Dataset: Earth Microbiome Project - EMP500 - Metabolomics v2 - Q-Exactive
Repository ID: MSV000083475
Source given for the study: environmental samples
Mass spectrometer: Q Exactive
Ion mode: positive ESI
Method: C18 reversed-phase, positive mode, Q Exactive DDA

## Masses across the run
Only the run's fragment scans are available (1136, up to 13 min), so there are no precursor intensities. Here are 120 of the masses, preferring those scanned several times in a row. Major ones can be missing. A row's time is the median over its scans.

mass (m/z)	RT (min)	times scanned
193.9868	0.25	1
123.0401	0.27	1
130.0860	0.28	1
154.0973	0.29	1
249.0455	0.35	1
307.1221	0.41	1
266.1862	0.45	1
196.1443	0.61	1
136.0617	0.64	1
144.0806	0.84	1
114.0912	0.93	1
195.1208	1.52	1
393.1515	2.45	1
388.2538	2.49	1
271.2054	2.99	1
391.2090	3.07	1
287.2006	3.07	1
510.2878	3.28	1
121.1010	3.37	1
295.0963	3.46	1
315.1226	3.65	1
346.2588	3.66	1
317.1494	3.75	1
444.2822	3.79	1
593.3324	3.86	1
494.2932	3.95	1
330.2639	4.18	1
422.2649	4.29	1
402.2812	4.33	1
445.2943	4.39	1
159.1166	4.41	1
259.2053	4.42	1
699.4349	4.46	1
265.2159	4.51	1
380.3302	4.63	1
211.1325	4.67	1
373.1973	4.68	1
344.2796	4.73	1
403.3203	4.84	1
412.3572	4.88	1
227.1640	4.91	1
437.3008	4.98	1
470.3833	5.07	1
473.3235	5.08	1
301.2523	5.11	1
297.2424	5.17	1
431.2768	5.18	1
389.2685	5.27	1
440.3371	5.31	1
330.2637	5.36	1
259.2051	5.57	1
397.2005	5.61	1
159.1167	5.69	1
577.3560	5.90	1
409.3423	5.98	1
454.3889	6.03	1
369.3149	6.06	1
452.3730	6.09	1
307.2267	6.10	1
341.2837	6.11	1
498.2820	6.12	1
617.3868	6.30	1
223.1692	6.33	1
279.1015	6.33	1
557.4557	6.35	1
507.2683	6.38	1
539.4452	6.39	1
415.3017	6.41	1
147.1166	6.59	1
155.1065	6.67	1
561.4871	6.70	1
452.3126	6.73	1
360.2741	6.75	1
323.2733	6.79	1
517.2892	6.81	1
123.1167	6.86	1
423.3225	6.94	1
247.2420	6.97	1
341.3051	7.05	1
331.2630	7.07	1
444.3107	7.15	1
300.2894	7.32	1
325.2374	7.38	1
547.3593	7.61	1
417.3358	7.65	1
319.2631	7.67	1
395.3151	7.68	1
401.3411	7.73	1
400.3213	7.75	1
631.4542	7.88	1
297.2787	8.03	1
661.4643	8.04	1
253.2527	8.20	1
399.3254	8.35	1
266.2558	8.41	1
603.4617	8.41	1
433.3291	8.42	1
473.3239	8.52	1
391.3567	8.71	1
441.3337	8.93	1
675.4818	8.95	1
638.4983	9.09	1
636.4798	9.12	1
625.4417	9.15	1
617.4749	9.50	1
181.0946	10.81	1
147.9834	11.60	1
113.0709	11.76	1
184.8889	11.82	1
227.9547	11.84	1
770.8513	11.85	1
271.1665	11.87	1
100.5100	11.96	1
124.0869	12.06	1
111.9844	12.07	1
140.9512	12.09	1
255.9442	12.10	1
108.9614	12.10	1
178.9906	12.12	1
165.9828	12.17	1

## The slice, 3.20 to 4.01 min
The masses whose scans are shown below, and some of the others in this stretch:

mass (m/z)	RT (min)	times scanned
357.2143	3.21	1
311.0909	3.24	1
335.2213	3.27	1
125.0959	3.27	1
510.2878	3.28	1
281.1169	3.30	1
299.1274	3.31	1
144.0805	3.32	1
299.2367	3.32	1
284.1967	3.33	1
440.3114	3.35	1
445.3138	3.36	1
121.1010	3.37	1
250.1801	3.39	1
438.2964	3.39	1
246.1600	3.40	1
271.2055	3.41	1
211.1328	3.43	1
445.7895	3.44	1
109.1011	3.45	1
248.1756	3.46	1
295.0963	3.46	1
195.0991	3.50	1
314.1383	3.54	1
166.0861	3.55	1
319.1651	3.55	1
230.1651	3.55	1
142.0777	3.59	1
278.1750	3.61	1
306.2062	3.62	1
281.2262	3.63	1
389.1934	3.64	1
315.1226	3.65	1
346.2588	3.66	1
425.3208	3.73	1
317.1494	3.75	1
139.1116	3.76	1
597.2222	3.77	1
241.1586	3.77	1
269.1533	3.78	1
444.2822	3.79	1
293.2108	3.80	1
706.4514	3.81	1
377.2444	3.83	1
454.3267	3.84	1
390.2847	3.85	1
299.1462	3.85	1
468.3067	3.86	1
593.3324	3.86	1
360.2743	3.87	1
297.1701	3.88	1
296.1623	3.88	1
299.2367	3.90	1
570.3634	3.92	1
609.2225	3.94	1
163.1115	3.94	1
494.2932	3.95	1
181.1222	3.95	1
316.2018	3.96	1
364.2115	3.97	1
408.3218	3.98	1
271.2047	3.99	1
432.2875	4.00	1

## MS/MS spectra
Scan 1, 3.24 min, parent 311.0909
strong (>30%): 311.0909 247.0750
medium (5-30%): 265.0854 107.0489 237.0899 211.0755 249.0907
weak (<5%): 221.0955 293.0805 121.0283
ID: Ion C18H15O5+, likely [M+H]+ of C18H14O5; structure open. Confidence 0.97.
Annotated peaks: 107.0489 C7H7O+ | 121.0283 C7H5O2+ (loss of C11H10O3) | 211.0755 C14H11O2+ (loss of C4H4O3) | 221.0955 C16H13O+ (loss of C2H2O4) | 247.0750 C17H11O2+ (loss of CH2O2 + H2O) | 249.0907 C17H13O2+ (loss of CH2O3) | 265.0854 C17H13O3+ (loss of CH2O2) | 293.0805 C18H13O4+ (loss of H2O) | 311.0909 C18H15O5+ (precursor)

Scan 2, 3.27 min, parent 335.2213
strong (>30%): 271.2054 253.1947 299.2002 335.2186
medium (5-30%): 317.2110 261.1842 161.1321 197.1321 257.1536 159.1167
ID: Ion formula C20H31O4+; adduct and structure open. Confidence 0.99.
Annotated peaks: 159.1167 C12H15+ (loss of C8H16O4) | 161.1321 C12H17+ (loss of C8H14O4) | 253.1947 C19H25+ | 257.1536 C17H21O2+ | 261.1842 C17H25O2+ (loss of C3H6O2) | 271.2054 C19H27O+ (loss of CH2O2 + H2O) | 299.2002 C20H27O2+ (loss of 2 H2O) | 317.2110 C20H29O3+ (loss of H2O) | 335.2186 C20H31O4+ (precursor)

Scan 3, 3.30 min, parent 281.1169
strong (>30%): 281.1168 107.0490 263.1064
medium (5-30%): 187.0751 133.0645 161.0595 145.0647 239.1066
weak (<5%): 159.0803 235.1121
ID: Ion formula C18H17O3+; adduct and structure open. Confidence 1.00.
Annotated peaks: 107.0490 C7H7O+ (loss of C11H10O2) | 133.0645 C9H9O+ (loss of C9H8O2) | 145.0647 C10H9O+ (loss of C8H8O2) | 159.0803 C11H11O+ (loss of C7H6O2) | 161.0595 C10H9O2+ (loss of C8H8O) | 187.0751 C12H11O2+ (loss of C6H6O) | 235.1121 C17H15O+ (loss of CH2O2) | 239.1066 C16H15O2+ (loss of C2H2O) | 263.1064 C18H15O2+ (loss of H2O) | 281.1168 C18H17O3+ (precursor)

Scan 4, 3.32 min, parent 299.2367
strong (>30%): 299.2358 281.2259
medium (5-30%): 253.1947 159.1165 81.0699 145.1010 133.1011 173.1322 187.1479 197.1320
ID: Ion formula C21H31O+; adduct and structure open. Confidence 1.00.
Annotated peaks: 81.0699 C6H9+ | 133.1011 C10H13+ (loss of C11H18O) | 145.1010 C11H13+ (loss of C10H18O) | 159.1165 C12H15+ (loss of C9H16O) | 173.1322 C13H17+ (loss of C8H14O) | 187.1479 C14H19+ (loss of C7H12O) | 197.1320 C15H17+ (loss of C6H14O) | 253.1947 C19H25+ (loss of C2H6O) | 281.2259 C21H29+ (loss of H2O) | 299.2358 C21H31O+ (precursor)

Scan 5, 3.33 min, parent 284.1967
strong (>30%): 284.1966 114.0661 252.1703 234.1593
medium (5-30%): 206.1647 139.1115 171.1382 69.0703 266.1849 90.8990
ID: Ion C14H26N3O3+, likely [M+H]+ of C14H25N3O3; structure open. Confidence 0.94.
Annotated peaks: 69.0703 C5H9+ | 114.0661 C4H8N3O+ (loss of C10H18O2) | 139.1115 C9H15O+ (loss of C5H11N3O2) | 171.1382 C10H19O2+ (loss of C4H7N3O) | 206.1647 C12H20N3+ (loss of C2H6O3) | 234.1593 C13H20N3O+ | 252.1703 C13H22N3O2+ (loss of CH4O) | 284.1966 C14H26N3O3+ (precursor)

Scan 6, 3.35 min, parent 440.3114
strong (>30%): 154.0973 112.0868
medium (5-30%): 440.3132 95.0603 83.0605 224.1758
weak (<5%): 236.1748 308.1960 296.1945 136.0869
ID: Tentative composition C23H42N3O5+. Another ion of the same compound would help confirm this. Confidence 0.77.
Annotated peaks: 83.0605 C4H7N2+ | 95.0603 C5H7N2+ | 112.0868 C5H10N3+ | 154.0973 C7H12N3O+ | 224.1758 C12H22N3O+ | 440.3132 C23H42N3O5+ (precursor)

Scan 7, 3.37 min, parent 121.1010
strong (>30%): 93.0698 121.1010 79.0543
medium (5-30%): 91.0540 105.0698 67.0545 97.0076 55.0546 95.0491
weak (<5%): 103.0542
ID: Ion formula C9H13+; adduct and structure open. Confidence 1.00.
Annotated peaks: 55.0546 C4H7+ (loss of C5H6) | 67.0545 C5H7+ (loss of C4H6) | 79.0543 C6H7+ (loss of C3H6) | 91.0540 C7H7+ (loss of C2H6) | 93.0698 C7H9+ (loss of C2H4) | 105.0698 C8H9+ (loss of CH4)

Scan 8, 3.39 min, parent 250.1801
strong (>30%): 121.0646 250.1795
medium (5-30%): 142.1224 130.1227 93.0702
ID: Ion C15H24NO2+, likely [M+H]+ of C15H23NO2; structure open. Confidence 0.91.
Annotated peaks: 93.0702 C7H9+ (loss of C8H15NO2) | 121.0646 C8H9O+ (loss of C7H15NO) | 130.1227 C7H16NO+ (loss of C8H8O) | 142.1224 C8H16NO+ (loss of C7H8O) | 250.1795 C15H24NO2+ (precursor)

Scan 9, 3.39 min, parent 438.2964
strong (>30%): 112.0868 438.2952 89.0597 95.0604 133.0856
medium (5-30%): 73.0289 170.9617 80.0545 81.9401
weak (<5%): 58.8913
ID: Candidate ion formulas, none certain: C23H40N3O5+ 0.58. If right, neutral C23H39N3O5, [M+H]+. If C23H40N3O5+: assigned ions: 112.0868 C5H10N3+, 95.0604 C5H7N2+, 73.0289 C3H5O2+. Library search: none.

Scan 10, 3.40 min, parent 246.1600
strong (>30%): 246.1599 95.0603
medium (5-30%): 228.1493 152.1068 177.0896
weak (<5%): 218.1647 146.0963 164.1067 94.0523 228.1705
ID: Ion formula C14H20N3O+; adduct and structure open. Confidence 0.98.
Annotated peaks: 95.0603 C5H7N2+ (loss of C9H13NO) | 152.1068 C9H14NO+ (loss of C5H6N2) | 177.0896 C9H11N3O+• | 218.1647 C13H20N3+ (loss of CO) | 228.1493 C14H18N3+ (loss of H2O) | 246.1599 C14H20N3O+ (precursor)

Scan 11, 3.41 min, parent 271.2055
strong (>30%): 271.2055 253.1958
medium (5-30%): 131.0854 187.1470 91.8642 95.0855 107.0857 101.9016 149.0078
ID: Ion formula C19H27O+; adduct and structure open. Confidence 0.90.
Possible structures (probability): 16% Androsta-3,5-dien-17-one, CC12CCC3C(CC=C4C=CCCC43C)C1CCC2=O as [M+H]+ | 4% CC1(C)C2CCC1(C)C1(OCc3ccccc31)C2(C)C as [M+H]+ | 4% Trestolone, CC1CC2=CC(=O)CCC2C2CCC3(C)C(O)CCC3C12 as [M+H-H2O]+ | 76% other
Annotated peaks: 95.0855 C7H11+ (loss of C12H16O) | 107.0857 C8H11+ (loss of C11H16O) | 131.0854 C10H11+ (loss of C9H16O) | 253.1958 C19H25+ (loss of H2O) | 271.2055 C19H27O+ (precursor)

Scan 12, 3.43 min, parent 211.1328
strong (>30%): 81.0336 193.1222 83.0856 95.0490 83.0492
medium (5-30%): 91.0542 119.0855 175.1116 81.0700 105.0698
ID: Ion formula C12H19O3+; adduct and structure open. Confidence 1.00.
Possible structures for C12H18O3 [M+H]+ (probability): 35% 2-furan-octanoic acid, O=C(O)CCCCCCCc1ccco1 | 65% other
Annotated peaks: 81.0336 C5H5O+ (loss of C7H14O2) | 81.0700 C6H9+ (loss of C6H10O3) | 83.0492 C5H7O+ (loss of C7H12O2) | 83.0856 C6H11+ (loss of C6H8O3) | 91.0542 C7H7+ (loss of C5H12O3) | 95.0490 C6H7O+ (loss of C6H12O2) | 105.0698 C8H9+ (loss of C4H10O3) | 119.0855 C9H11+ (loss of C3H8O3) | 175.1116 C12H15O+ (loss of 2 H2O) | 193.1222 C12H17O2+ (loss of H2O)

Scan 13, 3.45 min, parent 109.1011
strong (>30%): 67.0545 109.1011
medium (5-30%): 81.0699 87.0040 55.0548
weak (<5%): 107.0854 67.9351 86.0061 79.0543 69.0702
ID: Ion formula C8H13+; adduct and structure open. Confidence 1.00.
Annotated peaks: 55.0548 C4H7+ (loss of C4H6) | 67.0545 C5H7+ (loss of C3H6) | 81.0699 C6H9+ (loss of C2H4) | 109.1011 C8H13+ (precursor)

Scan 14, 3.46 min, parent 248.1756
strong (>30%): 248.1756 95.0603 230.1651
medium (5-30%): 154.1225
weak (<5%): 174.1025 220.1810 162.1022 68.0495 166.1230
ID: Ion C14H22N3O+, likely [M+H]+ of C14H21N3O; structure open. Confidence 0.76.
Annotated peaks: 95.0603 C5H7N2+ (loss of C9H15NO) | 154.1225 C9H16NO+ (loss of C5H6N2) | 162.1022 C9H12N3+ (loss of C5H10O) | 174.1025 C10H12N3+ (loss of C4H10O) | 220.1810 C13H22N3+ (loss of CO) | 230.1651 C14H20N3+ (loss of H2O) | 248.1756 C14H22N3O+ (precursor)

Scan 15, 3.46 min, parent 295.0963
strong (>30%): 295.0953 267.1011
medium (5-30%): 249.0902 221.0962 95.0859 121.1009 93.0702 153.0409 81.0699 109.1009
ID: Ion formula C18H15O4+; adduct and structure open. Confidence 0.99.
Annotated peaks: 81.0699 C6H9+ | 93.0702 C7H9+ | 221.0962 C16H13O+ (loss of C2H2O3) | 249.0902 C17H13O2+ (loss of CH2O2) | 267.1011 C17H15O3+ (loss of CO) | 295.0953 C18H15O4+ (precursor)

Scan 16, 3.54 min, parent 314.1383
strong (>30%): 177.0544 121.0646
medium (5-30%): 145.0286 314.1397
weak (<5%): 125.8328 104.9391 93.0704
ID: Ion formula C18H20NO4+; adduct and structure open. Confidence 1.00.
Annotated peaks: 121.0646 C8H9O+ (loss of C10H11NO3) | 145.0286 C9H5O2+ (loss of C9H15NO2) | 177.0544 C10H9O3+ (loss of C8H11NO) | 314.1397 C18H20NO4+ (precursor)

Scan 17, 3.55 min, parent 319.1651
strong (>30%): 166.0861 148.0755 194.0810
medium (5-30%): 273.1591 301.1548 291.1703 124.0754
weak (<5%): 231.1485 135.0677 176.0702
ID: Ion C17H23N2O4+, likely [M+H]+ of C17H22N2O4; structure open. Confidence 0.95.
Annotated peaks: 124.0754 C7H10NO+ (loss of C10H13NO3) | 148.0755 C9H10NO+ (loss of C8H13NO3) | 166.0861 C9H12NO2+ (loss of C8H11NO2) | 194.0810 C10H12NO3+ (loss of C7H11NO) | 231.1485 C14H19N2O+ (loss of C3H4O3) | 273.1591 C16H21N2O2+ (loss of CH2O2) | 291.1703 C16H23N2O3+ (loss of CO) | 301.1548 C17H21N2O3+ (loss of H2O)

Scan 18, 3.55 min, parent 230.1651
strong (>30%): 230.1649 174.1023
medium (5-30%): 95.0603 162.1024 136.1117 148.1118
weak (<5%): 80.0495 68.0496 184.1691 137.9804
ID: Ion C14H20N3+, likely [M+H]+ of C14H19N3; structure open. Confidence 0.87.
Annotated peaks: 68.0496 C4H6N+ (loss of C10H14N2) | 80.0495 C5H6N+ (loss of C9H14N2) | 95.0603 C5H7N2+ (loss of C9H13N) | 136.1117 C9H14N+ (loss of C5H6N2) | 148.1118 C10H14N+ (loss of C4H6N2) | 162.1024 C9H12N3+ (loss of C5H8) | 174.1023 C10H12N3+ (loss of C4H8) | 230.1649 C14H20N3+ (precursor)

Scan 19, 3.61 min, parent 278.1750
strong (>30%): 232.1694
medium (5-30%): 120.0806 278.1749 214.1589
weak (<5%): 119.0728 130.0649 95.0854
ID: Ion C16H24NO3+, likely [M+H]+ of C16H23NO3; structure open. Confidence 1.00.
Possible structures for C16H23NO3 [M+H]+ (probability): 18% CCCCCC(=O)CNC(Cc1ccccc1)C(=O)O (in silico) | 82% other
Annotated peaks: 120.0806 C8H10N+ (loss of C8H14O3) | 130.0649 C9H8N+ (loss of C7H16O3) | 214.1589 C15H20N+ (loss of CH2O2 + H2O) | 232.1694 C15H22NO+ (loss of CH2O2) | 278.1749 C16H24NO3+ (precursor)

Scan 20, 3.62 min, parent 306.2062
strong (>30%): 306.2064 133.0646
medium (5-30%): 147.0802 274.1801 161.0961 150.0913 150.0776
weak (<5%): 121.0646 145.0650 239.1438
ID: Ion formula C18H28NO3+; adduct and structure open. Confidence 1.00.
Annotated peaks: 121.0646 C8H9O+ (loss of C10H19NO2) | 133.0646 C9H9O+ (loss of C9H19NO2) | 145.0650 C10H9O+ (loss of C8H19NO2) | 147.0802 C10H11O+ (loss of C8H17NO2) | 150.0913 C9H12NO+ (loss of C9H16O2) | 161.0961 C11H13O+ (loss of C7H15NO2) | 239.1438 C17H19O+ | 274.1801 C17H24NO2+ (loss of CH4O) | 306.2064 C18H28NO3+ (precursor)

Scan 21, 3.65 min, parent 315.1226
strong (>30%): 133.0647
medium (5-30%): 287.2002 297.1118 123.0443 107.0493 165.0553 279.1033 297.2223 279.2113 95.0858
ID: Ion formula C18H19O5+; adduct and structure open. Confidence 1.00.
Annotated peaks: 95.0858 C7H11+ | 107.0493 C7H7O+ | 123.0443 C7H7O2+ (loss of C11H12O3) | 133.0647 C9H9O+ (loss of C9H10O4) | 165.0553 C9H9O3+ (loss of C9H10O2) | 297.1118 C18H17O4+ (loss of H2O)

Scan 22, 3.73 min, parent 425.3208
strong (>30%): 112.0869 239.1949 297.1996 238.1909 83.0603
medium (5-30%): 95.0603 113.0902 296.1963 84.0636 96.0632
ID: Low-mass fragments fit 112.0869 C5H10N3+, 95.0603 C5H7N2+, 83.0603 C4H7N2+. Formula: undetermined. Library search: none.

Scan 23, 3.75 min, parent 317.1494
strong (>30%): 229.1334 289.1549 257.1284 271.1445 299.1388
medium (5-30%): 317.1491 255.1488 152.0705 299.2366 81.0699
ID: Ion C17H21N2O4+, likely [M+H]+ of C17H20N2O4; structure open. Confidence 0.84.
Possible structures for C17H20N2O4 [M+H]+ (probability): 11% CCC1=C(C)C(=O)NC1=Cc1[nH]c(C=O)c(CCC(=O)O)c1C (in silico) | 5% CCC1=C(C)C(=Cc2[nH]c(C=O)c(CCC(=O)O)c2C)NC1=O (in silico) | 84% other
Annotated peaks: 81.0699 C6H9+ | 152.0705 C8H10NO2+ (loss of C9H11NO2) | 229.1334 C14H17N2O+ (loss of C3H4O3) | 255.1488 C16H19N2O+ (loss of CH2O3) | 257.1284 C15H17N2O2+ (loss of C2H4O2) | 271.1445 C16H19N2O2+ (loss of CH2O2) | 289.1549 C16H21N2O3+ (loss of CO) | 299.1388 C17H19N2O3+ (loss of H2O) | 317.1491 C17H21N2O4+ (precursor)

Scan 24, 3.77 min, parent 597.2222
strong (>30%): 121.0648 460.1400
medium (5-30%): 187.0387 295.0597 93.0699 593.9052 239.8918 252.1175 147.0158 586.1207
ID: Ion C34H33N2O8+, likely [M+H]+ of C34H32N2O8; structure open. A better scan would help confirm this. Confidence 0.91.
Possible structures for C34H32N2O8 [M+H]+ (probability): 47% Cannabisin B, O=C(NCCc1ccc(O)cc1)C1=Cc2cc(O)c(O)cc2C(c2ccc(O)c(O)c2)C1C(=O)NCCc1ccc(O)cc1 | 4% O=C(C=C1c2ccc(O)c(O)c2C(c2ccc(O)c(O)c2)C1C(=O)NCCc1ccc(O)cc1)NCCc1ccc(O)cc1 | 3% O=C(C=C1c2cc(O)c(O)cc2C(c2ccc(O)c(O)c2)C1C(=O)NCCc1ccc(O)cc1)NCCc1ccc(O)cc1 | 3% O=C(NCCc1ccc(O)cc1)C1C(=Cc2ccc(O)c(O)c2)C(=O)N(CCc2ccc(O)cc2)C1c1ccc(O)c(O)c1 | 43% other
Annotated peaks: 93.0699 C7H9+ | 121.0648 C8H9O+ | 187.0387 C11H7O3+ | 295.0597 C17H11O5+ | 460.1400 C26H22NO7+ (loss of C8H11NO)

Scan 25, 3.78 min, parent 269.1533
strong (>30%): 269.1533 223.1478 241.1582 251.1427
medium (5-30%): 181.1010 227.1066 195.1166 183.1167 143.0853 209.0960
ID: Ion formula C18H21O2+; adduct and structure open. Confidence 1.00.
Annotated peaks: 143.0853 C11H11+ (loss of C7H10O2) | 181.1010 C14H13+ (loss of C4H8O2) | 183.1167 C14H15+ (loss of C4H6O2) | 195.1166 C15H15+ (loss of C3H6O2) | 209.0960 C15H13O+ (loss of C3H8O) | 223.1478 C17H19+ (loss of CH2O2) | 227.1066 C15H15O2+ (loss of C3H6) | 241.1582 C17H21O+ (loss of CO) | 251.1427 C18H19O+ (loss of H2O) | 269.1533 C18H21O2+ (precursor)

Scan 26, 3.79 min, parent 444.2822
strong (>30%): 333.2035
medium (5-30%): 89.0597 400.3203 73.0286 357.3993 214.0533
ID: Tentative composition C23H39N3NaO4+. Another ion of the same compound would help confirm this. Confidence 0.52.
Annotated peaks: 73.0286 C3H5O2+ | 333.2035 C18H30NaO4+ (loss of C5H9N3)

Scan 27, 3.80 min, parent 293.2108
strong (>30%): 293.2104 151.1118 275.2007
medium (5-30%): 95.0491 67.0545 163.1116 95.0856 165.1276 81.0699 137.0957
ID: Ion formula C18H29O3+; adduct and structure open. Confidence 1.00.
Annotated peaks: 67.0545 C5H7+ | 81.0699 C6H9+ | 95.0491 C6H7O+ (loss of C12H22O2) | 95.0856 C7H11+ (loss of C11H18O3) | 137.0957 C9H13O+ (loss of C9H16O2) | 151.1118 C10H15O+ (loss of C8H14O2) | 163.1116 C11H15O+ (loss of C7H14O2) | 165.1276 C11H17O+ (loss of C7H12O2) | 275.2007 C18H27O2+ (loss of H2O) | 293.2104 C18H29O3+ (precursor)

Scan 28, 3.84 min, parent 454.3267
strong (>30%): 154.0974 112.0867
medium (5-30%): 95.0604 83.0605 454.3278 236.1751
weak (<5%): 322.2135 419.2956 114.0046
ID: Tentative composition C24H44N3O5+. A better scan would help confirm this. Confidence 0.76.
Annotated peaks: 83.0605 C4H7N2+ | 95.0604 C5H7N2+ | 112.0867 C5H10N3+ | 154.0974 C7H12N3O+ | 236.1751 C13H22N3O+ | 454.3278 C24H44N3O5+ (precursor)

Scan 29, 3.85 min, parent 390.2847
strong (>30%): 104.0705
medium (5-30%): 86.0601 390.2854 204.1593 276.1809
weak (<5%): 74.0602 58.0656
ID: Tentative composition C20H40NO6+. Another ion of the same compound would help confirm this. Confidence 0.77.
Annotated peaks: 86.0601 C4H8NO+ | 104.0705 C4H10NO2+ | 204.1593 C10H22NO3+ (loss of C10H18O3) | 276.1809 C13H26NO5+ (loss of C7H14O) | 390.2854 C20H40NO6+ (precursor)

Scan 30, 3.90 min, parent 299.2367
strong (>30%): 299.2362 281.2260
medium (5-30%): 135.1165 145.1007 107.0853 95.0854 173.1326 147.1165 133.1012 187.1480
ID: Ion formula C21H31O+; adduct and structure open. Confidence 1.00.
Annotated peaks: 95.0854 C7H11+ | 107.0853 C8H11+ (loss of C13H20O) | 133.1012 C10H13+ (loss of C11H18O) | 135.1165 C10H15+ (loss of C11H16O) | 145.1007 C11H13+ (loss of C10H18O) | 147.1165 C11H15+ (loss of C10H16O) | 173.1326 C13H17+ (loss of C8H14O) | 187.1480 C14H19+ (loss of C7H12O) | 281.2260 C21H29+ (loss of H2O) | 299.2362 C21H31O+ (precursor)

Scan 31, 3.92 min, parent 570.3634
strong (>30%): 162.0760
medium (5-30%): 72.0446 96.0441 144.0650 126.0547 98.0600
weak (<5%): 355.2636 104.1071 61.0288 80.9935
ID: Ion C30H52NO9+, likely [M+H]+ of C30H51NO9; structure open. Confidence 0.95.
Annotated peaks: 72.0446 C3H6NO+ | 96.0441 C5H6NO+ | 98.0600 C5H8NO+ | 126.0547 C6H8NO2+ | 144.0650 C6H10NO3+ | 162.0760 C6H12NO4+

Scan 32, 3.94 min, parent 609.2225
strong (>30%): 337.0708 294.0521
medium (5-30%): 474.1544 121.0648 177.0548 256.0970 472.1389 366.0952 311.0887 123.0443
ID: Ion C35H33N2O8+, likely [M+H]+ of C35H32N2O8; structure open. Confidence 0.84.
Possible structures for C35H32N2O8 [M+H]+ (probability): 8% COc1cc(C=CC(=O)NCCc2ccc(O)cc2)ccc1OC(=Cc1ccc(O)c(O)c1)C(=O)NC=Cc1ccc(O)cc1 (in silico) | 5% COc1cc(C=C(Oc2ccc(C=CC(=O)NC=Cc3ccc(O)cc3)cc2O)C(=O)NCCc2ccc(O)cc2)ccc1O (in silico) | 3% COc1cc(C2Oc3ccc(C=CC(=O)NC=Cc4ccc(O)cc4)cc3OC2C(=O)NCCc2ccc(O)cc2)ccc1O (in silico) | 84% other
Annotated peaks: 121.0648 C8H9O+ | 123.0443 C7H7O2+ | 177.0548 C10H9O3+ | 256.0970 C15H14NO3+ | 294.0521 C17H10O5+• | 337.0708 C19H13O6+ | 472.1389 C27H22NO7+ (loss of C8H11NO) | 474.1544 C27H24NO7+ (loss of C8H9NO)

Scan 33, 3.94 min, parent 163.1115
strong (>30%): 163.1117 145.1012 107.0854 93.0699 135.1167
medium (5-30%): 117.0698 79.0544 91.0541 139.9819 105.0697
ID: Ion formula C11H15O+; adduct and structure open. Confidence 1.00.
Annotated peaks: 79.0544 C6H7+ (loss of C5H8O) | 91.0541 C7H7+ (loss of C4H8O) | 93.0699 C7H9+ (loss of C4H6O) | 105.0697 C8H9+ (loss of C3H6O) | 107.0854 C8H11+ (loss of C3H4O) | 117.0698 C9H9+ (loss of C2H6O) | 135.1167 C10H15+ (loss of CO) | 145.1012 C11H13+ (loss of H2O) | 163.1117 C11H15O+ (precursor)

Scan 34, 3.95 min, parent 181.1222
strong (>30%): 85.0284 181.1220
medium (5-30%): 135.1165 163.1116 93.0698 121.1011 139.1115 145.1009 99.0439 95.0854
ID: Ion formula C11H17O2+; adduct and structure open. Confidence 1.00.
Annotated peaks: 85.0284 C4H5O2+ (loss of C7H12) | 93.0698 C7H9+ (loss of C4H8O2) | 95.0854 C7H11+ (loss of C4H6O2) | 99.0439 C5H7O2+ (loss of C6H10) | 135.1165 C10H15+ (loss of CH2O2) | 139.1115 C9H15O+ (loss of C2H2O) | 145.1009 C11H13+ (loss of 2 H2O) | 163.1116 C11H15O+ (loss of H2O) | 181.1220 C11H17O2+ (precursor)

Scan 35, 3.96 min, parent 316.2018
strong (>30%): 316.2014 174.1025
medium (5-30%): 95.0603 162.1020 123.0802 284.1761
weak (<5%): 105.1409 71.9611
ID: Tentative composition C18H26N3O2+. Confidence 0.70.
Annotated peaks: 95.0603 C5H7N2+ | 123.0802 C8H11O+ (loss of C10H15N3O) | 162.1020 C9H12N3+ (loss of C9H14O2) | 174.1025 C10H12N3+ (loss of C8H14O2) | 284.1761 C17H22N3O+ (loss of CH4O) | 316.2014 C18H26N3O2+ (precursor)

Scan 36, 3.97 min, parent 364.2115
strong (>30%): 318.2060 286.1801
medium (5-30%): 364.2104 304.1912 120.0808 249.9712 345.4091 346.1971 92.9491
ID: Ion C20H30NO5+, likely [M+H]+ of C20H29NO5; structure open. Confidence 0.93. Likely class: Carboxylic acids and derivatives.
Annotated peaks: 120.0808 C8H10N+ | 286.1801 C18H24NO2+ (loss of C2H6O3) | 304.1912 C18H26NO3+ (loss of C2H4O2) | 318.2060 C19H28NO3+ (loss of CH2O2) | 364.2104 C20H30NO5+ (precursor)

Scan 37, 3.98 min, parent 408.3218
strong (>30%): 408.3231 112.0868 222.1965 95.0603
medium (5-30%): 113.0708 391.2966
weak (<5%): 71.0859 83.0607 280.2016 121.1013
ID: Ion C23H42N3O3+, likely [M+H]+ of C23H41N3O3; structure open. Confidence 0.78. Likely class: Fatty Acyls.
Possible structures for C23H41N3O3 [M+H]+ (probability): 11% O=C(O)CCCCCCCCCCCCCCCCC(=O)NCCc1cnc[nH]1 (in silico) | 9% CCCCCCCCCCCCCCCCC(=O)NC(Cc1ncc[nH]1)C(=O)O | 3% 2-(heptadecanoylamino)-3-(1H-imidazol-5-yl)propanoic acid, CCCCCCCCCCCCCCCCC(=O)NC(Cc1cnc[nH]1)C(=O)O (in silico) | 77% other
Annotated peaks: 71.0859 C5H11+ | 83.0607 C4H7N2+ | 95.0603 C5H7N2+ | 112.0868 C5H10N3+ | 113.0708 C5H9N2O+ | 222.1965 C13H24N3+ (loss of C10H18O3) | 280.2016 C15H26N3O2+ (loss of C8H16O) | 391.2966 C23H39N2O3+ (loss of NH3) | 408.3231 C23H42N3O3+ (precursor)

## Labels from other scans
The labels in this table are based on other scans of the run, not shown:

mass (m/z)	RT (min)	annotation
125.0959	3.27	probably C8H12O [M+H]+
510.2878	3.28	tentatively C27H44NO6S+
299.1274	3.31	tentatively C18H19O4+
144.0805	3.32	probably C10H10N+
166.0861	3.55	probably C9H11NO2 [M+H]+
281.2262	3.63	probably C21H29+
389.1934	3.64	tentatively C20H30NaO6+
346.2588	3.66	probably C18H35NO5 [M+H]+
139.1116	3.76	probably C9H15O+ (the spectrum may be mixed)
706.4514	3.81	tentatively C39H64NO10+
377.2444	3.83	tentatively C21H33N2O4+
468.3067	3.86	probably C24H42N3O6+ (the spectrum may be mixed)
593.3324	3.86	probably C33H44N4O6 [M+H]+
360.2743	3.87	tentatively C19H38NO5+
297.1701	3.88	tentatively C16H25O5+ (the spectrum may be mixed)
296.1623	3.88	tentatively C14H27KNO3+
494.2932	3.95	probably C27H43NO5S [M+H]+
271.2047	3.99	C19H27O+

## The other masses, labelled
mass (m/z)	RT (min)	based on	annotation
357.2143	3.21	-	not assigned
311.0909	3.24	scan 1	probably C18H14O5 [M+H]+
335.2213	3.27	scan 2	C20H31O4+
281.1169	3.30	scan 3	C18H17O3+
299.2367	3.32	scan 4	C21H31O+
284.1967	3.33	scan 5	probably C14H25N3O3 [M+H]+
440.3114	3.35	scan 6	tentatively C23H42N3O5+
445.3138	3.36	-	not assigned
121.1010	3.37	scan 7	C9H13+
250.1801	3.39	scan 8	probably C15H23NO2 [M+H]+
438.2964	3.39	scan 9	not assigned
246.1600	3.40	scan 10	C14H20N3O+
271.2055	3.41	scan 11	C19H27O+
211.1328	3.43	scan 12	C12H19O3+
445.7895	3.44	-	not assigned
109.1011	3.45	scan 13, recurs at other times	C8H13+ (perhaps background, or a peak's tail)
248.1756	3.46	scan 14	probably C14H21N3O [M+H]+
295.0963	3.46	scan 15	C18H15O4+
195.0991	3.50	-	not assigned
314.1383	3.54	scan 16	C18H20NO4+
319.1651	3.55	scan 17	probably C17H22N2O4 [M+H]+
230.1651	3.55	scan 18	probably C14H19N3 [M+H]+
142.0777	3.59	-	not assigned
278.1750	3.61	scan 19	probably C16H23NO3 [M+H]+
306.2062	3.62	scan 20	C18H28NO3+
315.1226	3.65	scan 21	C18H19O5+
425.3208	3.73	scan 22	not assigned
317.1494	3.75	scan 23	probably C17H20N2O4 [M+H]+
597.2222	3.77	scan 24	probably C34H32N2O8 [M+H]+
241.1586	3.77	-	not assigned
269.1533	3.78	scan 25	C18H21O2+
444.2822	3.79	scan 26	tentatively C23H39N3NaO4+
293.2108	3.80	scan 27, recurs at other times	C18H29O3+ (perhaps background, or a peak's tail)
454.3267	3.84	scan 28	tentatively C24H44N3O5+
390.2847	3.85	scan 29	tentatively C20H40NO6+
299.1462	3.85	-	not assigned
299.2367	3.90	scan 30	C21H31O+
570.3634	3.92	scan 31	probably C30H51NO9 [M+H]+
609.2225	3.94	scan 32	probably C35H32N2O8 [M+H]+
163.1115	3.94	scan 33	C11H15O+
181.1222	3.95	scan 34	C11H17O2+
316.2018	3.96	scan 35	tentatively C18H26N3O2+
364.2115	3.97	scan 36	probably C20H29NO5 [M+H]+
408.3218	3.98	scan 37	probably C23H41N3O3 [M+H]+
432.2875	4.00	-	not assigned